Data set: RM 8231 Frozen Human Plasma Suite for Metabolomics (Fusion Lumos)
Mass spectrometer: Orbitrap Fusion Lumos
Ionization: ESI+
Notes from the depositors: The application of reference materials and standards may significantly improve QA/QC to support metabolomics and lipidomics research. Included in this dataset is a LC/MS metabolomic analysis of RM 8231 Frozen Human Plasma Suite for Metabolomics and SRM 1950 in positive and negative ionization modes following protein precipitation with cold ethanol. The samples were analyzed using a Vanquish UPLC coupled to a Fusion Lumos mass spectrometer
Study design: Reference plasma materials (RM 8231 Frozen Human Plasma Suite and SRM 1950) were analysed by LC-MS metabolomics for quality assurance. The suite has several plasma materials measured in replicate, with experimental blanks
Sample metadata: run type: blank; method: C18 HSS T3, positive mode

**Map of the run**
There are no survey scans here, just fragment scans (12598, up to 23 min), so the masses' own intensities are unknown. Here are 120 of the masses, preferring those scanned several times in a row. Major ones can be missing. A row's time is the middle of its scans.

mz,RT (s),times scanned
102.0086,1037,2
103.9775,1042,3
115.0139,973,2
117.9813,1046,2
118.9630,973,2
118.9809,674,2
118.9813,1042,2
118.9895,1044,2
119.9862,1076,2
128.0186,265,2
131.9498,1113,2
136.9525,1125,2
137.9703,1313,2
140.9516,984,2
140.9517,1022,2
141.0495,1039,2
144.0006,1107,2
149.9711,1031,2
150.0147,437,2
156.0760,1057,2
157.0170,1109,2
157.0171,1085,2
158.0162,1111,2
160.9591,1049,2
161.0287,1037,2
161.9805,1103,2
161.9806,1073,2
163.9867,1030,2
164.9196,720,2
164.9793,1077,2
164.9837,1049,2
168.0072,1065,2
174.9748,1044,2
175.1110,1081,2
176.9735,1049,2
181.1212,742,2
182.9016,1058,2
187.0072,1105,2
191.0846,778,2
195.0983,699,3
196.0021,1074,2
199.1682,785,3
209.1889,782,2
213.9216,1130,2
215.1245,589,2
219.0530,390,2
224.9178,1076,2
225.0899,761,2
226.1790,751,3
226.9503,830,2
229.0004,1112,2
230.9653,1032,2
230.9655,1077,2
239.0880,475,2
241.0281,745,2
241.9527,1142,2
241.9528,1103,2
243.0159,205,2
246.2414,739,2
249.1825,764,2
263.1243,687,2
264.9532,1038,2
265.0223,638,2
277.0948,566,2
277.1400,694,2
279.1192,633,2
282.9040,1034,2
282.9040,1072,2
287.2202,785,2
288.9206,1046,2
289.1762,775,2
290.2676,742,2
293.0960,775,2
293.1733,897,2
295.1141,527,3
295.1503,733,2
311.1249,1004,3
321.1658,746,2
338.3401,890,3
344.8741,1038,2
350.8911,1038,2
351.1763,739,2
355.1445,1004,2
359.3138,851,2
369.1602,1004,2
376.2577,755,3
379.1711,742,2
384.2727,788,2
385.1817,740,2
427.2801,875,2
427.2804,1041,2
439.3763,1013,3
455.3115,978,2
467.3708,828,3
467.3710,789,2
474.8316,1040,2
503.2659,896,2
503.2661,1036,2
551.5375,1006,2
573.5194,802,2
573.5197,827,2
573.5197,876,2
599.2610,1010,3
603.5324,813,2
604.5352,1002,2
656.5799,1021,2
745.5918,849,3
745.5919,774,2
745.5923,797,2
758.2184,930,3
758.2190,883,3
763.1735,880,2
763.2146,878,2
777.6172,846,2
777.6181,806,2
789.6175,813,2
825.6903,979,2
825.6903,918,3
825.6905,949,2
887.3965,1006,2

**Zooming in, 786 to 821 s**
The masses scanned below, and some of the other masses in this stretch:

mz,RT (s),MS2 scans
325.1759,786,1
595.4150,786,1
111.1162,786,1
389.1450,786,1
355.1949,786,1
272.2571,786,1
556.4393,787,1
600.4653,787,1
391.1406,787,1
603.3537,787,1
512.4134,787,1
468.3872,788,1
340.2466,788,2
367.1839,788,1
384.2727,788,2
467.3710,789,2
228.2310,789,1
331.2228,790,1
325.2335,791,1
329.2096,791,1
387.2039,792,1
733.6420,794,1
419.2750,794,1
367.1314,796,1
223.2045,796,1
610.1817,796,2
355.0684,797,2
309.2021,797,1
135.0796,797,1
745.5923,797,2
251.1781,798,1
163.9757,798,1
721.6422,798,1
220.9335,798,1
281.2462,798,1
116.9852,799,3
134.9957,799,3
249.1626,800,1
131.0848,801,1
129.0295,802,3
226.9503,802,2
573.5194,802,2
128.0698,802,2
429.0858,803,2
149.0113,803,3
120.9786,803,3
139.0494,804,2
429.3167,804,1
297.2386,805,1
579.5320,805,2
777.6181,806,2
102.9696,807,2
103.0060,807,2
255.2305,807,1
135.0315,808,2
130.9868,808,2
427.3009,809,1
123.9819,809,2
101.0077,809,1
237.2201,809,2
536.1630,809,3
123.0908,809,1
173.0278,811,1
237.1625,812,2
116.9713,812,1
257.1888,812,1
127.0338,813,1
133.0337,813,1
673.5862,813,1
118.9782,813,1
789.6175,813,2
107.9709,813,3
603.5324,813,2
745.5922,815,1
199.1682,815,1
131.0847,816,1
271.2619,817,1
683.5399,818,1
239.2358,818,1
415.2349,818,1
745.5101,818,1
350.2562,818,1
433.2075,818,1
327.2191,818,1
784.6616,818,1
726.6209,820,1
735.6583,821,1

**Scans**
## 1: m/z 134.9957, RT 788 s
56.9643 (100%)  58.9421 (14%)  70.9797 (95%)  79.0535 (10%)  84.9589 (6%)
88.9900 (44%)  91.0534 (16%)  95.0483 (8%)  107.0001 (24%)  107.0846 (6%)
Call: Likely calcium adduct ion: CaC2H7O4+.

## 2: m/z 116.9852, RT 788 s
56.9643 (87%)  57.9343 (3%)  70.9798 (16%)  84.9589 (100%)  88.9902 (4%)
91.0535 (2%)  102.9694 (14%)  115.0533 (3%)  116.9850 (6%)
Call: Likely inorganic or metal-containing ion.

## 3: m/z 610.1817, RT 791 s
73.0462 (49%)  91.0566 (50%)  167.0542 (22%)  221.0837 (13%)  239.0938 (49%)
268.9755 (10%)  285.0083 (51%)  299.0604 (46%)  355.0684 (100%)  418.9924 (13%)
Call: Likely siloxane background ion.

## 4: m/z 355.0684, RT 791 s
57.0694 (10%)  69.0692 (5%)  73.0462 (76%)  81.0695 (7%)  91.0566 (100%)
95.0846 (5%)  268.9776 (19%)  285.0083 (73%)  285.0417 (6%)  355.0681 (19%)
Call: Likely siloxane background ion.

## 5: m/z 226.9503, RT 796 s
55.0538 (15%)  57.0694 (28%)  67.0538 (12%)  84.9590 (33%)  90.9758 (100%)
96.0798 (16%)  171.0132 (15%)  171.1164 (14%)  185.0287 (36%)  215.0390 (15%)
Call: No annotation.

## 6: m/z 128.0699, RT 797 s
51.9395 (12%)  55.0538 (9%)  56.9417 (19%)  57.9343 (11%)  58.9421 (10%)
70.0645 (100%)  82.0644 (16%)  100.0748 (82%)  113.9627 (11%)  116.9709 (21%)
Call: Mass differences fit CO to 100.0748, CH2O2 to 82.0644. Ranked ion formulas (unconfirmed): C6H10NO2+ 0.52. If right, neutral C6H9NO2, [M+H]+. Under C6H10NO2+: peaks explained: 100.0748 C5H10NO+, 82.0644 C5H8N+, 70.0645 C4H8N+, 55.0538 C4H7+.

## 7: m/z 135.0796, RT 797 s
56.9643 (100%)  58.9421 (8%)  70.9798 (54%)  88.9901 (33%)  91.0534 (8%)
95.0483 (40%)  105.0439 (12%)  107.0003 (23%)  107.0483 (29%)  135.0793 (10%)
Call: Best ion formula, uncertain: C9H11O+. Some main peaks are unassigned, so the spectrum may be mixed.

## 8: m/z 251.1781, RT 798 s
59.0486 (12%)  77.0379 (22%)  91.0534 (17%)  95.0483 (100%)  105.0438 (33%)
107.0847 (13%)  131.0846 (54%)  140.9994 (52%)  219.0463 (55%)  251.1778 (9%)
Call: Fragments with one fitting formula: 131.0846 C10H11+, 107.0847 C8H11+, 91.0534 C7H7+, 77.0379 C6H5+, 59.0486 C3H7O+. Often a marker: 91.0534 (benzyl or tropylium); isomers are possible.

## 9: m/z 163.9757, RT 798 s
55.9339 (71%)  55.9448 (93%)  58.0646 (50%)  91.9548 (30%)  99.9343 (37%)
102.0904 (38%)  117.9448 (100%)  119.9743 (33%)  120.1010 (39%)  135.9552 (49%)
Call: Likely inorganic or metal-containing ion.

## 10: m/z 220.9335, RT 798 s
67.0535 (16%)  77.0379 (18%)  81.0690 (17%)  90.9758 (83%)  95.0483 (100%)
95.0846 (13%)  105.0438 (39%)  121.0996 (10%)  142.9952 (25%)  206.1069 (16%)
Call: No confident match or formula.

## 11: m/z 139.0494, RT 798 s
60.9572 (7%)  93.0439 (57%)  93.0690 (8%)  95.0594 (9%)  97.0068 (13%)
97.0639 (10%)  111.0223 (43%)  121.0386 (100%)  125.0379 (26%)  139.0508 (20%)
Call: Ion C6H7N2O2+, likely [M+H]+ of C6H6N2O2; structure open.
Peaks: 139.0508 = precursor; 121.0386 = C6H5N2O+ loss of H2O; 95.0594 = C5H7N2+ loss of CO2; 93.0439 = C5H5N2+ loss of CH2O2
Possible structures for C6H6N2O2 [M+H]+ (probability): Urocanic acid, O=C(O)C=Cc1cnc[nH]1, p=0.19; 1H-1,4-diazepine-6-carboxylic acid, O=C(O)C1=CNC=CN=C1, p=0.11; 2-(1H-pyrimidin-6-ylidene)acetic acid, O=C(O)C=C1C=CN=CN1, p=0.05; not listed, p=0.65

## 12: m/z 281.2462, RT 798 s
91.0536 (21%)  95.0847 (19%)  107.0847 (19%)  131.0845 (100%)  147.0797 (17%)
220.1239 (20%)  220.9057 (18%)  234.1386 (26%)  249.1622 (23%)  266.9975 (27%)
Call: Composition C18H33O2+; not identified further.
Peaks: 131.0845 = C10H11+; 107.0847 = C8H11+; 95.0847 = C7H11+; 91.0536 = C7H7+

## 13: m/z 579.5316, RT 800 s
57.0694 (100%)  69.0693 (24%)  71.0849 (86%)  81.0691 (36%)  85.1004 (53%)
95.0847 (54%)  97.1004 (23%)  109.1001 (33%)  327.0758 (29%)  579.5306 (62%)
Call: Ion C37H71O4+, likely [M+H-H2O]+ of C37H72O5; structure open.
Peaks: 579.5306 = precursor; 109.1001 = C8H13+; 97.1004 = C7H13+; 95.0847 = C7H11+; 85.1004 = C6H13+; 81.0691 = C6H9+; 71.0849 = C5H11+; 69.0693 = C5H9+; 57.0694 = C4H9+

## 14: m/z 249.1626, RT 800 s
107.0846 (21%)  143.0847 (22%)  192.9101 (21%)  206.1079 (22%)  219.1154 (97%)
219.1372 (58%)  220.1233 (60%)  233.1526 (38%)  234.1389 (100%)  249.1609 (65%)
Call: Best ion formula, uncertain: C19H21+.
Peaks: 249.1609 = precursor; 234.1389 = C18H18+•; 220.1233 = C17H16+•; 219.1154 = C17H15+ loss of C2H6; 206.1079 = C16H14+•; 143.0847 = C11H11+; 107.0846 = C8H11+

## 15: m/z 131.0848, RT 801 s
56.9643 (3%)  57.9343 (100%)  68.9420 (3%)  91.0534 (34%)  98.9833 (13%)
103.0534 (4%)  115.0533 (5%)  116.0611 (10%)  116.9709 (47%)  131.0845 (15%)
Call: Composition C10H11+; not identified further. Some main peaks are unassigned, so the spectrum may be mixed.

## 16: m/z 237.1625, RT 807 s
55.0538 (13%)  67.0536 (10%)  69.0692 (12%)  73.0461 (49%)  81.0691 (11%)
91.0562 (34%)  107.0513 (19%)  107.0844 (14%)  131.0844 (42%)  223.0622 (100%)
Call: Likely aluminium adduct ion: AlC11H25NONa+.

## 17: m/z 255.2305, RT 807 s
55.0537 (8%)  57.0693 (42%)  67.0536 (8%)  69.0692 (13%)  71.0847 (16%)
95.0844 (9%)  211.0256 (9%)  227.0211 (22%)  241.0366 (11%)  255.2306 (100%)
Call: Composition C16H31O2+; not identified further.
Peaks: 255.2306 = precursor; 95.0844 = C7H11+; 71.0847 = C5H11+; 69.0692 = C5H9+; 67.0536 = C5H7+; 57.0693 = C4H9+; 55.0537 = C4H7+
Possible structures for C16H32O3 [M+H-H2O]+ (probability): 2-hydroxyethyl tetradecanoate, CCCCCCCCCCCCCC(=O)OCCO, p=0.26; not listed, p=0.74

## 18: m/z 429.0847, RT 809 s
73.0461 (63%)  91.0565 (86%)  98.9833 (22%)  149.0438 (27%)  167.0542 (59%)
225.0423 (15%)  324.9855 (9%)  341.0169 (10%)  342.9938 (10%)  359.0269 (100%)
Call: Likely siloxane background ion.

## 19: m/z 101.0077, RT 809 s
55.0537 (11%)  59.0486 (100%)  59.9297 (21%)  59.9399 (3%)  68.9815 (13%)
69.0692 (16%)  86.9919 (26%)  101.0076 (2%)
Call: Likely magnesium adduct ion: MgC2H5O3+. A better scan would help confirm this.

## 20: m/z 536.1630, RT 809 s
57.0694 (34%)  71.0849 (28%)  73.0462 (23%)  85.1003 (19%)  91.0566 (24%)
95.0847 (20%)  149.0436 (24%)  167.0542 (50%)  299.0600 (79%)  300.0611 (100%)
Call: Fragments with one fitting formula: 95.0847 C7H11+, 85.1003 C6H13+, 71.0849 C5H11+, 57.0694 C4H9+.

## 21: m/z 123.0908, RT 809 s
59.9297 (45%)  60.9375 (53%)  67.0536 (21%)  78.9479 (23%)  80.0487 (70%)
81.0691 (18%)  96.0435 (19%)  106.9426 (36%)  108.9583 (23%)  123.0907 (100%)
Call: Best ion formula, uncertain: C7H11N2+. This spectrum alone may not be enough to confirm it.

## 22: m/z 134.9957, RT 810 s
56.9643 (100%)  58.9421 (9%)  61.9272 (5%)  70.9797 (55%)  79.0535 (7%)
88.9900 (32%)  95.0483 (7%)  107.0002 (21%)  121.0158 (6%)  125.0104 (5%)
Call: Likely calcium adduct ion: CaC2H7O4+.

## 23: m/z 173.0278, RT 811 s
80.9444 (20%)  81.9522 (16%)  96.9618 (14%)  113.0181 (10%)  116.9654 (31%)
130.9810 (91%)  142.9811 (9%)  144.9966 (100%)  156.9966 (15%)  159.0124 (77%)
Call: Likely inorganic or metal-containing ion. A better scan would help confirm this.

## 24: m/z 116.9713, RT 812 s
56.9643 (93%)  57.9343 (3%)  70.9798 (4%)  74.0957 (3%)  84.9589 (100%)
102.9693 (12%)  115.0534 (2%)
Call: Likely inorganic or metal-containing ion.

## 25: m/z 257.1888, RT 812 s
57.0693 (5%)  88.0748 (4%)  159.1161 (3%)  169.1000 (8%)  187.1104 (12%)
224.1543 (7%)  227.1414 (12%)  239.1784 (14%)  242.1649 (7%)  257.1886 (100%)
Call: Ion C18H25O+, likely [M+H]+ of C18H24O; structure open.
Peaks: 257.1886 = precursor; 242.1649 = C17H22O+•; 239.1784 = C18H23+ loss of H2O; 227.1414 = C16H19O+ loss of C2H6; 224.1543 = C17H20+•; 187.1104 = C13H15O+ loss of C5H10; 169.1000 = C13H13+ loss of C5H12O; 159.1161 = C12H15+ loss of C6H10O; 57.0693 = C4H9+
Possible structures for C18H24O [M+H]+ (probability): 4,6,6,7,8,8-hexamethyl-2,7-dihydro-1H-as-indacen-3-one, Cc1cc2c(c3c1C(=O)CC3)C(C)(C)C(C)C2(C)C, p=0.11; CC1Cc2cc3c(cc2C1=O)C(C)(C)CCC3(C)C, p=0.05; not listed, p=0.84

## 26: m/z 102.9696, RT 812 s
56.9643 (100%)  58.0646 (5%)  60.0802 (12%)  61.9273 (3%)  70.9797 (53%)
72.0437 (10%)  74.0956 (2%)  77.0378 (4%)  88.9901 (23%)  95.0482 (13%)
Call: Likely calcium adduct ion: CaCH3O3+.

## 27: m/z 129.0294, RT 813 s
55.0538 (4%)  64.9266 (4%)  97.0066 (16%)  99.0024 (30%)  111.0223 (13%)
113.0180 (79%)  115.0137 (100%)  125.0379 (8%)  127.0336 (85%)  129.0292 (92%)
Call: Likely magnesium adduct ion: MgC6H5N2+.

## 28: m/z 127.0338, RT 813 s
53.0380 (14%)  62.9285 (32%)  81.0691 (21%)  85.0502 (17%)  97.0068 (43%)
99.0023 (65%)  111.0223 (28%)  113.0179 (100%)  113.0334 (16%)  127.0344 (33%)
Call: Mass differences fit C2H4 to 99.0023. Fragments with one fitting formula: 53.0380 C4H5+.

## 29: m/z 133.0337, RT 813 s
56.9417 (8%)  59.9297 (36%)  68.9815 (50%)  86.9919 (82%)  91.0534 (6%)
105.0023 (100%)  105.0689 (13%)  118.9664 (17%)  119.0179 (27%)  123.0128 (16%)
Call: Likely magnesium adduct ion: MgC3H9O4+.

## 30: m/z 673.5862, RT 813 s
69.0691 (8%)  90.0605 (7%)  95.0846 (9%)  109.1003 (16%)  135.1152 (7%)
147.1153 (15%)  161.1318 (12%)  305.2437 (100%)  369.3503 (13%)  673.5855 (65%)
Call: Ion C45H78NaO2+, likely [M+Na]+ of C45H78O2; structure open. Likely class: Steroids and steroid derivatives.
Peaks: 673.5855 = precursor; 369.3503 = C27H45+; 161.1318 = C12H17+; 147.1153 = C11H15+; 135.1152 = C10H15+; 109.1003 = C8H13+; 95.0846 = C7H11+; 69.0691 = C5H9+

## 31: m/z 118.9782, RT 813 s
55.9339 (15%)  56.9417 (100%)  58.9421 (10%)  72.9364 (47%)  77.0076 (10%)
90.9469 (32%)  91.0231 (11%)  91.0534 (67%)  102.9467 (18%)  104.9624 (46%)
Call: Likely iron adduct ion: FeC2H7O2+.

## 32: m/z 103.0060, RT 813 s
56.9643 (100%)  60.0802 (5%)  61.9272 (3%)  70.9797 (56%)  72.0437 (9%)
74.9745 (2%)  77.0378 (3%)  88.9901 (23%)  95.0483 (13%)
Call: Likely calcium adduct ion: CaC2H7O2+.

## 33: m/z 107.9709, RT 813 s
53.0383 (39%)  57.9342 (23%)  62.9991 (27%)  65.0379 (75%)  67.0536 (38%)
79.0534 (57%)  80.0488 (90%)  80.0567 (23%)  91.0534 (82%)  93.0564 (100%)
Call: No annotation.

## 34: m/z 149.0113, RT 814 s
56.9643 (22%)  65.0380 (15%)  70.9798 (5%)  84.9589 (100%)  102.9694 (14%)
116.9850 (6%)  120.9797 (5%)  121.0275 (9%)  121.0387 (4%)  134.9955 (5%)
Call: Likely calcium adduct ion: CaC3H9O4+. A better scan would help confirm this.

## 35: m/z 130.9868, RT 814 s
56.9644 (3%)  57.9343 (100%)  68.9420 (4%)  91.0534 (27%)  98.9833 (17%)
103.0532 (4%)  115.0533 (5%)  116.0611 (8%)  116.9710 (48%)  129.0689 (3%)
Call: Likely inorganic or metal-containing ion.

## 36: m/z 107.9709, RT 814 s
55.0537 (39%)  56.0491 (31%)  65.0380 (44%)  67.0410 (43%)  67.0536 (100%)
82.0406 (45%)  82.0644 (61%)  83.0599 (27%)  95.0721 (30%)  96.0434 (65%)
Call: No confident match or formula.

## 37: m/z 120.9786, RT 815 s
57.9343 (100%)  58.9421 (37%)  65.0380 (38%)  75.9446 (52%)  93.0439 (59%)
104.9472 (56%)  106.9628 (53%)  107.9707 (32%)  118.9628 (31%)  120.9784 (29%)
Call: Likely inorganic or metal-containing ion.

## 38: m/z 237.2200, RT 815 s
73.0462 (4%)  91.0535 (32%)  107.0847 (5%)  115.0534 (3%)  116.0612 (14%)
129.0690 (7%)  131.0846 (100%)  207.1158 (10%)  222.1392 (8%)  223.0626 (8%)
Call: Best ion formula, uncertain: C16H29O+. Another ion of the same compound would help confirm this. Some main peaks are unassigned, so the spectrum may be mixed.

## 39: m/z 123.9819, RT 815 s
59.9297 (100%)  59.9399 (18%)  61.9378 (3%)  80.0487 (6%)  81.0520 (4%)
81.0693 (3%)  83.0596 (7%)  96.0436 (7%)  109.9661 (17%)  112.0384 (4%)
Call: No confident match or formula.

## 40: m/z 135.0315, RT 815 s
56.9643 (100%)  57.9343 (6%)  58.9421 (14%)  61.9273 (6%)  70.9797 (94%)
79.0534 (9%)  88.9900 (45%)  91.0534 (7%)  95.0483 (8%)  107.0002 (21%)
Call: Mass differences fit C2H4 to 107.0002, C2H6O to 88.9900.

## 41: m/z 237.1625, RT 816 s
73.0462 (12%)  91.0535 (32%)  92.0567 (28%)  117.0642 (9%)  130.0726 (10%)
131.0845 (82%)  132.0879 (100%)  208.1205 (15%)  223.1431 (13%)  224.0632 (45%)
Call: Fragments with one fitting formula: 131.0845 C10H11+, 91.0535 C7H7+. Often a marker: 91.0535 (benzyl or tropylium); isomers are possible.

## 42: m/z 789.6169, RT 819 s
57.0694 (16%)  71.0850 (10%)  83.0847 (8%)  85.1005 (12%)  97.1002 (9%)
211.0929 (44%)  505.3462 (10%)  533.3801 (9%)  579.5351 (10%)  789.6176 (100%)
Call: Fragments with one fitting formula: 97.1002 C7H13+, 85.1005 C6H13+, 83.0847 C6H11+, 71.0850 C5H11+, 57.0694 C4H9+.

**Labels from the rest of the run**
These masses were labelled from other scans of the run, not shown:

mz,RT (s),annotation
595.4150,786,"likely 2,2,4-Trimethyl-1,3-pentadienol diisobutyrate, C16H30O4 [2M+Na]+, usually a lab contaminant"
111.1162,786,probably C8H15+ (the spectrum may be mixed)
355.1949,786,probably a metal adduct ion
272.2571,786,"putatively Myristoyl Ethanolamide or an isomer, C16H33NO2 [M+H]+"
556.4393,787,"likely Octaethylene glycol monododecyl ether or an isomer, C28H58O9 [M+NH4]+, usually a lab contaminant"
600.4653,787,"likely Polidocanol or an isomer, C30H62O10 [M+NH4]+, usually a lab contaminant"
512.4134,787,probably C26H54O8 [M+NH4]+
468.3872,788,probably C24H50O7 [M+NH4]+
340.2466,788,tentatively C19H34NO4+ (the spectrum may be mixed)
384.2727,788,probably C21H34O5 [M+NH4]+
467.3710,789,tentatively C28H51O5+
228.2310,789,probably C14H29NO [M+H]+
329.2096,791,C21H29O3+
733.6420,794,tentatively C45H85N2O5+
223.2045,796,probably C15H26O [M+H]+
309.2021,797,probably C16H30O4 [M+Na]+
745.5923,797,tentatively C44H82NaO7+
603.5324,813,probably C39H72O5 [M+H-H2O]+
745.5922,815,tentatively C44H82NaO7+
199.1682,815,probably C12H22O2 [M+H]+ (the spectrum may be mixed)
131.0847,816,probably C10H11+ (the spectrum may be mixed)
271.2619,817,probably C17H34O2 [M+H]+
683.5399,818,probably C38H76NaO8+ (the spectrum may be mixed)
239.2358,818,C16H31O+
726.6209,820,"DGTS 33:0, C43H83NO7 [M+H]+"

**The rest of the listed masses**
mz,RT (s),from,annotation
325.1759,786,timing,"probably [M+K]+ of the molecule that gives 595.4150 (C16H30O4), usually a lab contaminant"
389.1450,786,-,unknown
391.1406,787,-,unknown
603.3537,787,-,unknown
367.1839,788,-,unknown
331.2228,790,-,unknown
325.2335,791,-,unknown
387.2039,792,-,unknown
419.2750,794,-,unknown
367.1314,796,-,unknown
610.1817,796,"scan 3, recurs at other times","probably a siloxane background ion (perhaps background, or a peak's tail)"
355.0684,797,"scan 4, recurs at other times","probably a siloxane background ion (perhaps background, or a peak's tail)"
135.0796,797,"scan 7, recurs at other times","tentatively C9H11O+ (the spectrum may be mixed) (perhaps background, or a peak's tail)"
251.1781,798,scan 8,unknown
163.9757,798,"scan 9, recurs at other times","probably an inorganic or metal-containing ion (perhaps background, or a peak's tail)"
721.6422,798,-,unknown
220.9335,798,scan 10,unknown
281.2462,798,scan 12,C18H33O2+
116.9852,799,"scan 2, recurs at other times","probably an inorganic or metal-containing ion (perhaps background, or a peak's tail)"
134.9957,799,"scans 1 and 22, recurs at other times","probably a calcium adduct ion (perhaps background, or a peak's tail)"
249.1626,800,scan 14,tentatively C19H21+
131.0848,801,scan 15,probably C10H11+ (the spectrum may be mixed)
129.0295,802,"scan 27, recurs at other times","probably a magnesium adduct ion (perhaps background, or a peak's tail)"
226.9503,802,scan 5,unknown
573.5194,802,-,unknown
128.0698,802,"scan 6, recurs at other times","unknown (perhaps background, or a peak's tail)"
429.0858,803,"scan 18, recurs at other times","probably a siloxane background ion (perhaps background, or a peak's tail)"
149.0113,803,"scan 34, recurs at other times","probably a calcium adduct ion (perhaps background, or a peak's tail)"
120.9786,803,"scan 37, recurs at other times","probably an inorganic or metal-containing ion (perhaps background, or a peak's tail)"
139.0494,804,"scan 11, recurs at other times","probably C6H6N2O2 [M+H]+ (perhaps background, or a peak's tail)"
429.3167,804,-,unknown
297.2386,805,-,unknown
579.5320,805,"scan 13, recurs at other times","probably C37H72O5 [M+H-H2O]+ (perhaps background, or a peak's tail)"
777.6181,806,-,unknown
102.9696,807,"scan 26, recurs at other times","probably a calcium adduct ion (perhaps background, or a peak's tail)"
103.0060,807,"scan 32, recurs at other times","probably a calcium adduct ion (perhaps background, or a peak's tail)"
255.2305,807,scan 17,C16H31O2+
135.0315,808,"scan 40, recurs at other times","unknown (perhaps background, or a peak's tail)"
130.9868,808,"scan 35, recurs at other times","probably an inorganic or metal-containing ion (perhaps background, or a peak's tail)"
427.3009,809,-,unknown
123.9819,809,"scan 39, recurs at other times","unknown (perhaps background, or a peak's tail)"
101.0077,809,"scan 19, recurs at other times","probably a magnesium adduct ion (perhaps background, or a peak's tail)"
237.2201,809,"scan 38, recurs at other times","tentatively C16H29O+ (the spectrum may be mixed) (perhaps background, or a peak's tail)"
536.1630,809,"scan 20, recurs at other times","unknown (perhaps background, or a peak's tail)"
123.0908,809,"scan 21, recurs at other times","tentatively C7H11N2+ (perhaps background, or a peak's tail)"
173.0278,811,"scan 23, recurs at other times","probably an inorganic or metal-containing ion (perhaps background, or a peak's tail)"
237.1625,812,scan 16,probably an aluminium adduct ion
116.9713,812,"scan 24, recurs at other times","probably an inorganic or metal-containing ion (perhaps background, or a peak's tail)"
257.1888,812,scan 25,probably C18H24O [M+H]+
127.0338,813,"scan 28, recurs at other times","unknown (perhaps background, or a peak's tail)"
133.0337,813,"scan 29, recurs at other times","probably a magnesium adduct ion (perhaps background, or a peak's tail)"
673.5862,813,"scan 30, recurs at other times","probably C45H78O2 [M+Na]+ (perhaps background, or a peak's tail)"
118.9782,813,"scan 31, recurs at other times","probably an iron adduct ion (perhaps background, or a peak's tail)"
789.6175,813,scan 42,unknown
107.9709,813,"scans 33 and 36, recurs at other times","unknown (perhaps background, or a peak's tail)"
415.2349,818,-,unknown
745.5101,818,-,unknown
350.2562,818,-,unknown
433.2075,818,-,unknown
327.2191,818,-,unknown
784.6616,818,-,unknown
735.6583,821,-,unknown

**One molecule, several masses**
- At 786 s, 2 masses probably come from one molecule, likely 2,2,4-Trimethyl-1,3-pentadienol diisobutyrate (C16H30O4), usually a lab contaminant: 595.4150 [2M+Na]+ and 325.1759 [M+K]+.